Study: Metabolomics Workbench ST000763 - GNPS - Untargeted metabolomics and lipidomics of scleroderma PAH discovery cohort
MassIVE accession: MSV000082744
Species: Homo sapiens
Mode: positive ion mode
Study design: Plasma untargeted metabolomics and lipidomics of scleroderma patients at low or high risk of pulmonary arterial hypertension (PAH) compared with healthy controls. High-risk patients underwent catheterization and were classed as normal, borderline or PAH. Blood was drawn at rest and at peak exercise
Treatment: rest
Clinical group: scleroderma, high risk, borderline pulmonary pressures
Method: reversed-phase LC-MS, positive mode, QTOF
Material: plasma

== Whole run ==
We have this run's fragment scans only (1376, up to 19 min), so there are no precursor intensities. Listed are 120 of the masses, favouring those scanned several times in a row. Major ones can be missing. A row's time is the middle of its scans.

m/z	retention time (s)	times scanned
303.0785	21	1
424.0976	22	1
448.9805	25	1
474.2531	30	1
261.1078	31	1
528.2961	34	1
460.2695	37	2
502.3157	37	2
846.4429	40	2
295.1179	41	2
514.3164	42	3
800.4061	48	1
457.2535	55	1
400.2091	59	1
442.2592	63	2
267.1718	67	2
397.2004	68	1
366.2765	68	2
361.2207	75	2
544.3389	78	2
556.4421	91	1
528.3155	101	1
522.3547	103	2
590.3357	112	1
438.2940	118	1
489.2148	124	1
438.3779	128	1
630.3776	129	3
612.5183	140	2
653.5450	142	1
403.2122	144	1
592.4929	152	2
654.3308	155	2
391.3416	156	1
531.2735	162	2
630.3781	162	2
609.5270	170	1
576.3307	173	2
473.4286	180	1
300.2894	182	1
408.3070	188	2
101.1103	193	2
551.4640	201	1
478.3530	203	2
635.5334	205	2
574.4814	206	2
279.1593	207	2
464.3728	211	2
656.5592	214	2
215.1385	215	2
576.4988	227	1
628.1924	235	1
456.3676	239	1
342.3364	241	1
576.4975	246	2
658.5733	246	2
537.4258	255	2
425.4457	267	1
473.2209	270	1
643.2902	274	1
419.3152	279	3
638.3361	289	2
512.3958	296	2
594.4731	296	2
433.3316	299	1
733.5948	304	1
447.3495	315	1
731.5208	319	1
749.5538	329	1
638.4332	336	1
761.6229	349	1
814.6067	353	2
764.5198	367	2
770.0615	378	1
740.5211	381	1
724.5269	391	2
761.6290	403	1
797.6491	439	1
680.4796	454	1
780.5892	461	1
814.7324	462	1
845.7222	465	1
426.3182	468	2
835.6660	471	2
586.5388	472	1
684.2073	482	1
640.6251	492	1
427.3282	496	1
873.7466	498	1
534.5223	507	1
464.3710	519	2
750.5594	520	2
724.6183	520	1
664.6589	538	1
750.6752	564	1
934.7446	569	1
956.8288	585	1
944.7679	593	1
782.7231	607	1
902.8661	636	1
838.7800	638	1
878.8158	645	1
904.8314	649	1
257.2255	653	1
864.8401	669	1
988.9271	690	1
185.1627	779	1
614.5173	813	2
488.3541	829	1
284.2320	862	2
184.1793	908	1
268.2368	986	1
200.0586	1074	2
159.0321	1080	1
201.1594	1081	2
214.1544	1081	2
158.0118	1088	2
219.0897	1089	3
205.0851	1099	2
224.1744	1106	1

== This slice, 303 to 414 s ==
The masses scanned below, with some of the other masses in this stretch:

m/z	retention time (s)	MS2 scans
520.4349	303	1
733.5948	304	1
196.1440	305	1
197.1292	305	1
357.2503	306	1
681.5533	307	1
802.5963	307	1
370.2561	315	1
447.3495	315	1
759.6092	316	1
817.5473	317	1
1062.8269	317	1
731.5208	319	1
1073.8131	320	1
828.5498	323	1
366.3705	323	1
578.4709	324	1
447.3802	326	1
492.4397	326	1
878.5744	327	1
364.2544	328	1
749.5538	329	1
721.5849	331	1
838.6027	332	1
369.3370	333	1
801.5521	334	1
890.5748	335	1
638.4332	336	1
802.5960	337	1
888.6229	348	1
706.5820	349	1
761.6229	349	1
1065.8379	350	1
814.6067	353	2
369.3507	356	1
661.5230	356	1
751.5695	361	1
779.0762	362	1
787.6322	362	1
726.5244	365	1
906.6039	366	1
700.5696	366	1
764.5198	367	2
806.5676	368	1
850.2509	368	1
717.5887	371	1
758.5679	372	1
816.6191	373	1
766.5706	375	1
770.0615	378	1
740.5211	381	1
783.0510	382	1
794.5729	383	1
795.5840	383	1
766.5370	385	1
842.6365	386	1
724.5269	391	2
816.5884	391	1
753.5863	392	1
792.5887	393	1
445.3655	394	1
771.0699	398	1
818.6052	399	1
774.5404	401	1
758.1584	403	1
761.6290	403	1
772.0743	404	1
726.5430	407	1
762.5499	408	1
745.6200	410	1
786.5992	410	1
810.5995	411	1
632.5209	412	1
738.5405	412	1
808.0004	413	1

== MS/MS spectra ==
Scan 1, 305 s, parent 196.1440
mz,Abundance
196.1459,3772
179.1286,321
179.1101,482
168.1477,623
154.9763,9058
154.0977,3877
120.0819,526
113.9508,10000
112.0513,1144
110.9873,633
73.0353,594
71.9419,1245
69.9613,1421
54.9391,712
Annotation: Best ion formula, uncertain: C10H18N3O+. Another ion of the same compound would help confirm this. Some main peaks are unassigned, so the spectrum may be mixed.

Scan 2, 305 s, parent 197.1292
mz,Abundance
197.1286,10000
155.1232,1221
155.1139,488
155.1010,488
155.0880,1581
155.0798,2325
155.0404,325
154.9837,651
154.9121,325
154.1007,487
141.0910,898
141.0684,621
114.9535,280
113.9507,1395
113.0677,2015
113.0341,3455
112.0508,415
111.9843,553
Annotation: Best ion formula, uncertain: C10H17N2O2+. This scan alone may not settle the call.

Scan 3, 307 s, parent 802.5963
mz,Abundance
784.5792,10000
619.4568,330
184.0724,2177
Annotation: Best ion formula, uncertain: C44H85NO9P+. This scan alone may not settle the call.

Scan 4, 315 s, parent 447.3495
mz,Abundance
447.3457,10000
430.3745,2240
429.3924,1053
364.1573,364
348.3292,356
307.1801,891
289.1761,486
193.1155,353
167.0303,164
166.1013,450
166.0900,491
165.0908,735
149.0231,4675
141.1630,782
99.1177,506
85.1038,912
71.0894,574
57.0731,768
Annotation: Best ion formula, uncertain: C28H47O4+. This scan alone may not settle the call.

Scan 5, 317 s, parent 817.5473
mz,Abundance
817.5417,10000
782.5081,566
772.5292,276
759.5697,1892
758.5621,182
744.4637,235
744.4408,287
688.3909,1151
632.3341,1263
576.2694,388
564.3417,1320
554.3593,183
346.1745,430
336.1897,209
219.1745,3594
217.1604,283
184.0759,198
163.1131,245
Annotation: Likely formula C48H69N3O7 ([M+NH4]+, ion C48H73N4O7+).
Assigned peaks: 817.5417 C48H73N4O7+ (precursor); 782.5081 C48H68N3O6+ (H2O + NH3 lost); 772.5292 C47H70N3O6+ (CH3NO lost); 632.3341 C36H46N3O7+; 576.2694 C32H38N3O7+; 564.3417 C33H46N3O5+; 346.1745 C18H24N3O4+; 219.1745 C15H23O+; 184.0759 C12H10NO+
Structure candidates for C48H69N3O7 [M+NH4]+, most likely first: CC(C)(C)c1cc(Cn2c(=O)n(Cc3cc(C(C)(C)C)c(O)c(C(C)(C)C)c3)c(=O)n(C(O)c3cc(C(C)(C)C)c(O)c(C(C)(C)C)c3)c2=O)cc(C(C)(C)C)c1O (in silico) (0.12); CC(C)(C)c1cc(Cn2c(=O)n(Cc3cc(C(C)(C)C)c(O)c(C(C)(C)C)c3)c(=O)n(Cc3cc(C(C)(C)C)c(O)c(C(C)(C)CO)c3)c2=O)cc(C(C)(C)C)c1O (in silico) (0.04); not listed (0.84)

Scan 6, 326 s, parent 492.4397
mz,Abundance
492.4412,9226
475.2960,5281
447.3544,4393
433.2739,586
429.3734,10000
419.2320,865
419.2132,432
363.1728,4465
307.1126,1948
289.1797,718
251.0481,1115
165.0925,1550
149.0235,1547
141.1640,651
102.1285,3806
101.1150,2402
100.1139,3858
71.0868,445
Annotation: Best ion formula, uncertain: C31H58NO3+.

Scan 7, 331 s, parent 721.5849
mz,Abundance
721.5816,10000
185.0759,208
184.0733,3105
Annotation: Likely formula C39H81N2O7P ([M+H]+, ion C39H82N2O7P+).
Assigned peaks: 721.5816 C39H82N2O7P+ (precursor); 184.0733 C5H15NO4P+

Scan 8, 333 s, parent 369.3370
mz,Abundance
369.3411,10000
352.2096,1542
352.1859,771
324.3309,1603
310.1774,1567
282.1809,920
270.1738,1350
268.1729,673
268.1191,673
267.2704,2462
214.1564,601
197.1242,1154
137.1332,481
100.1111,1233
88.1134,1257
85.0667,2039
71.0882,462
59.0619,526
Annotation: Small ions: 137.1332 C10H17+, 100.1111 C6H14N+. No formula scored well. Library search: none.

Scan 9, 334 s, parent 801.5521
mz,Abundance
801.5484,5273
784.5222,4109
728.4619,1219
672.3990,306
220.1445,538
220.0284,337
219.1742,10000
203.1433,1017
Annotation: [M+NH4]+ of C48H69N3O6; best candidate, uncertain: Irganox 3114, CC(C)(C)c1cc(Cn2c(=O)n(Cc3cc(C(C)(C)C)c(O)c(C(C)(C)C)c3)c(=O)n(Cc3cc(C(C)(C)C)c(O)c(C(C)(C)C)c3)c2=O)cc(C(C)(C)C)c1O.
Assigned peaks: 801.5484 C48H73N4O6+ (precursor); 784.5222 C48H70N3O6+ (NH3 lost); 728.4619 C44H62N3O6+ (C4H11N lost); 220.1445 C12H18N3O+; 219.1742 C15H23O+; 203.1433 C14H19O+
Structure candidates for C48H69N3O6 [M+NH4]+, most likely first: Irganox 3114, CC(C)(C)c1cc(Cn2c(=O)n(Cc3cc(C(C)(C)C)c(O)c(C(C)(C)C)c3)c(=O)n(Cc3cc(C(C)(C)C)c(O)c(C(C)(C)C)c3)c2=O)cc(C(C)(C)C)c1O (0.66); not listed (0.34)

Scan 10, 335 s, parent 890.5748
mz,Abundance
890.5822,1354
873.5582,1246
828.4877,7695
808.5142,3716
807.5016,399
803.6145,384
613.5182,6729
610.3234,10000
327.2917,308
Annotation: The ion is C46H85NO13P+.

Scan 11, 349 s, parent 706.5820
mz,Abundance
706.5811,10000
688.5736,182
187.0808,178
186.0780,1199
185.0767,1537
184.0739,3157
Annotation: Ranked ion formulas (unconfirmed): C38H81N3O6P+ 0.27. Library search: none.

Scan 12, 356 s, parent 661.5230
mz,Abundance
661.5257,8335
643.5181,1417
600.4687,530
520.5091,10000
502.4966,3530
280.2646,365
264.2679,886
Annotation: Likely the lipid PE-Cer 34:1;O2 (C36H73N2O6P, [M+H]+).
Assigned peaks: 661.5257 C36H74N2O6P+ (precursor); 643.5181 C36H72N2O5P+ (H2O lost); 520.5091 C34H66NO2+; 502.4966 C34H64NO+; 264.2679 C18H34N+

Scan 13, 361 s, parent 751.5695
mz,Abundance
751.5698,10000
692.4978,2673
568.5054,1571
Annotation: [M+Na]+ of SM 36:2;O2, C41H81N2O6P.
Assigned peaks: 751.5698 C41H81N2NaO6P+ (precursor); 692.4978 C38H72NNaO6P+ (C3H9N lost)

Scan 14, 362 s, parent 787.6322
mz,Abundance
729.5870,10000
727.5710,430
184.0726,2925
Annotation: Likely the lipid SM 39:2;O3 (C44H87N2O7P, [M+H]+).
Assigned peaks: 729.5870 C41H82N2O6P+ (C3H6O lost); 727.5710 C41H80N2O6P+ (C3H8O lost); 184.0726 C5H15NO4P+

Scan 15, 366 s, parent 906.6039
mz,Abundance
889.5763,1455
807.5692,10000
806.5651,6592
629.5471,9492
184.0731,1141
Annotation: The ion is C47H89NO13P+.

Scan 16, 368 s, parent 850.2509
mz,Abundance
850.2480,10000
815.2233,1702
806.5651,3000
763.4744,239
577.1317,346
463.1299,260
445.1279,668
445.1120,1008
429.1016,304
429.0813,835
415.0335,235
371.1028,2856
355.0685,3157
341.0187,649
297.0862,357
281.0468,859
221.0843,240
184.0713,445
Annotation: Reads as siloxane background ion.

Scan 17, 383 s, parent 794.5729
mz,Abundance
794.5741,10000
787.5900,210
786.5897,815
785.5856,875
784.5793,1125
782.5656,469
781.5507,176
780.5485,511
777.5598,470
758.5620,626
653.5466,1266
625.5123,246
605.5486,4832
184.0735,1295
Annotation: Best ion formula, uncertain: C45H81NO8P+. This scan alone may not settle the call.
Assigned peaks: 794.5741 C45H81NO8P+ (precursor); 605.5486 C39H73O4+; 184.0735 C5H15NO4P+

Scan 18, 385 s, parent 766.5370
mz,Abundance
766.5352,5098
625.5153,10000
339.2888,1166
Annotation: The ion is C43H77NO8P+.

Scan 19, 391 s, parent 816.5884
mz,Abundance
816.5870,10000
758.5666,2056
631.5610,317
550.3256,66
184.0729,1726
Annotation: The ion is C48H83NO7P+.

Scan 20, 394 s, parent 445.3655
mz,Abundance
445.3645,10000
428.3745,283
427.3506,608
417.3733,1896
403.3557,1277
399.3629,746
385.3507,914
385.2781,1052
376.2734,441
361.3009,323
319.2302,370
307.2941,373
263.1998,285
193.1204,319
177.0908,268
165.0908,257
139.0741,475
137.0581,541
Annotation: The ion is C29H49O3+. This scan alone may not settle the call.

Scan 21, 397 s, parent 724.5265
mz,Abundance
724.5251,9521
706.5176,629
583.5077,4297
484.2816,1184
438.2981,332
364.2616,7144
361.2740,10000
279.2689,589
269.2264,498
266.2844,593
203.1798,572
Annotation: A weak lead: PE O-36:5, C41H74NO7P, [M+H]+.
Assigned peaks: 724.5251 C41H75NO7P+ (precursor); 706.5176 C41H73NO6P+ (H2O lost); 583.5077 C39H67O3+; 484.2816 C25H43NO6P+; 361.2740 C23H37O3+; 279.2689 C19H35O+; 269.2264 C20H29+; 266.2844 C18H36N+; 203.1798 C15H23+

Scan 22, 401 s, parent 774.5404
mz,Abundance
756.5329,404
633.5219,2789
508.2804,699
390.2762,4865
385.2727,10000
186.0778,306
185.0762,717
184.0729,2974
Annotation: The ion is C45H77NO7P+.
Assigned peaks: 756.5329 C45H75NO6P+ (H2O lost); 508.2804 C27H43NO6P+; 390.2762 C20H41NO4P+; 184.0729 C5H15NO4P+

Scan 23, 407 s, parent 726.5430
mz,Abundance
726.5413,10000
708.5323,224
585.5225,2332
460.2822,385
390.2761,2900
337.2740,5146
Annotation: [M+H]+ of PE O-36:4, C41H76NO7P.
Assigned peaks: 726.5413 C41H77NO7P+ (precursor); 708.5323 C41H75NO6P+ (H2O lost); 585.5225 C39H69O3+; 460.2822 C23H43NO6P+; 390.2761 C20H41NO4P+; 337.2740 C21H37O3+

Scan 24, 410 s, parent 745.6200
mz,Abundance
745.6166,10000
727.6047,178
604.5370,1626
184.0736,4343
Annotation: sphingomyelin; SM 37:1;O2; C42H85N2O6P; [M+H]+.
Assigned peaks: 745.6166 C42H86N2O6P+ (precursor); 184.0736 C5H15NO4P+

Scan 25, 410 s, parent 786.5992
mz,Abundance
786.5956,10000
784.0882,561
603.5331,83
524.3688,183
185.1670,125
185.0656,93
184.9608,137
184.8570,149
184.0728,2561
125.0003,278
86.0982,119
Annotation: phosphatidylcholine; PC 36:2; C44H84NO8P; [M+H]+.
Assigned peaks: 786.5956 C44H85NO8P+ (precursor); 524.3688 C26H55NO7P+; 184.0728 C5H15NO4P+; 125.0003 C2H6O4P+

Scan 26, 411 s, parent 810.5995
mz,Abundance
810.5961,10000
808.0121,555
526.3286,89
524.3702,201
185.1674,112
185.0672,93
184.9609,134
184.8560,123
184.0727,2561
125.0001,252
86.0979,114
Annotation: [M+H]+ of PC 38:4, C46H84NO8P (rule-based lipid annotation). Sum composition; the individual chains are not resolved.
Assigned peaks: 810.5961 C46H85NO8P+ (precursor); 524.3702 C26H55NO7P+; 184.0727 C5H15NO4P+; 125.0001 C2H6O4P+

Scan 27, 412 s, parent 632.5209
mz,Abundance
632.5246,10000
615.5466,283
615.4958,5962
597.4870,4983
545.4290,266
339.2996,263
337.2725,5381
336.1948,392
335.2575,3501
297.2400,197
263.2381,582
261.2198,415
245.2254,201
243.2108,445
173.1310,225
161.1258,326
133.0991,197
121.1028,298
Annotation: Likely formula C39H66O5 ([M+NH4]+, ion C39H70NO5+). Likely class: Glycerolipids.
Assigned peaks: 632.5246 C39H70NO5+ (precursor); 615.4958 C39H67O5+ (NH3 lost); 597.4870 C39H65O4+ (H2O + NH3 lost); 337.2725 C21H37O3+; 335.2575 C21H35O3+; 263.2381 C18H31O+; 261.2198 C18H29O+; 243.2108 C18H27+

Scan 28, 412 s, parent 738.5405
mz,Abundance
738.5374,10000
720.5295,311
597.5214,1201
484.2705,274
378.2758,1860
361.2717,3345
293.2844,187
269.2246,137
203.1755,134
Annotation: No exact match. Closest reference: PE O-36:5 ([M+H]+ 724.5276), shifted by +14.0157 (+CH2). So [M+H]+ of C42H76NO7P. Suggests one more CH2 (methylated form or homolog). Treat the relationship as a lead only.
Assigned peaks: 738.5374 C42H77NO7P+ (precursor); 720.5295 C42H75NO6P+ (H2O lost); 597.5214 C40H69O3+; 378.2758 C19H41NO4P+; 361.2717 C23H37O3+; 293.2844 C20H37O+; 269.2246 C20H29+

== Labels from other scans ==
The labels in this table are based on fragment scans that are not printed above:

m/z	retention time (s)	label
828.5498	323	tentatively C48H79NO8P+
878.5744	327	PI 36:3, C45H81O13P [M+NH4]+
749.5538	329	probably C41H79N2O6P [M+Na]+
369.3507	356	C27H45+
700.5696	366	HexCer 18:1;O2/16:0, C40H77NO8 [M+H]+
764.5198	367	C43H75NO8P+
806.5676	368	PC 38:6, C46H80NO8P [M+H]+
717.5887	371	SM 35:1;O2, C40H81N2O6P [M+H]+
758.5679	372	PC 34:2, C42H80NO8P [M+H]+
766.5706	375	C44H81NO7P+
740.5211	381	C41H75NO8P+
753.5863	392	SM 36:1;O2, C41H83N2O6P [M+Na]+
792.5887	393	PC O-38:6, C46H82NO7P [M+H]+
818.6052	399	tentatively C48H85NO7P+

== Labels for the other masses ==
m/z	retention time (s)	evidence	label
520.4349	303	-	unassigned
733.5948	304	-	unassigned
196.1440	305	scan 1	tentatively C10H18N3O+ (the spectrum may be mixed)
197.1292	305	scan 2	tentatively C10H17N2O2+
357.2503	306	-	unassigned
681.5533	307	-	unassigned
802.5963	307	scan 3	tentatively C44H85NO9P+
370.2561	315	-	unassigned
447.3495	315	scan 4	tentatively C28H47O4+
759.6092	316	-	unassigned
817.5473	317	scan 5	probably C48H69N3O7 [M+NH4]+
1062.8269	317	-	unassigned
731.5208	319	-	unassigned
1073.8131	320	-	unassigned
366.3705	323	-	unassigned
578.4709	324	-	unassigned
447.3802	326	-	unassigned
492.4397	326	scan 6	tentatively C31H58NO3+
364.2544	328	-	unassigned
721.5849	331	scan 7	probably C39H81N2O7P [M+H]+
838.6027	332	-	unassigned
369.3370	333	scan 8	unassigned
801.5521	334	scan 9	tentatively Irganox 3114, C48H69N3O6 [M+NH4]+, usually a lab contaminant
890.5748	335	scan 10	probably C46H85NO13P+
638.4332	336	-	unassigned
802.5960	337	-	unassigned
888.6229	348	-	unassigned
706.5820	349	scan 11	unassigned
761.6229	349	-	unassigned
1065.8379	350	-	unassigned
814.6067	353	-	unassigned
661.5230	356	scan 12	likely PE-Cer 34:1;O2, C36H73N2O6P [M+H]+
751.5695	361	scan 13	SM 36:2;O2, C41H81N2O6P [M+Na]+
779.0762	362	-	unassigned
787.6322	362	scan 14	likely SM 39:2;O3, C44H87N2O7P [M+H]+
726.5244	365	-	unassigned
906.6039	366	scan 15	probably C47H89NO13P+
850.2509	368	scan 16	probably a siloxane background ion
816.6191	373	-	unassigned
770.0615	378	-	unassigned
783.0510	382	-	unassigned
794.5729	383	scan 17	tentatively C45H81NO8P+
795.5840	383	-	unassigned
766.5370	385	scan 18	probably C43H77NO8P+
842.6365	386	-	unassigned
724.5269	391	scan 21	tentatively PE O-36:5, C41H74NO7P [M+H]+
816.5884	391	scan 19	probably C48H83NO7P+
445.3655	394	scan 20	probably C29H49O3+
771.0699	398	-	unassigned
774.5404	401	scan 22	C45H77NO7P+
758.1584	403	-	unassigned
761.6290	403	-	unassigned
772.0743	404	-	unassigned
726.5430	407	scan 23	PE O-36:4, C41H76NO7P [M+H]+
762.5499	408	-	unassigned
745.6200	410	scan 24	SM 37:1;O2, C42H85N2O6P [M+H]+
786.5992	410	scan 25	PC 36:2, C44H84NO8P [M+H]+
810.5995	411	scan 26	PC 38:4, C46H84NO8P [M+H]+
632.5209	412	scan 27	probably C39H66O5 [M+NH4]+
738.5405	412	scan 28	probably C42H76NO7P [M+H]+
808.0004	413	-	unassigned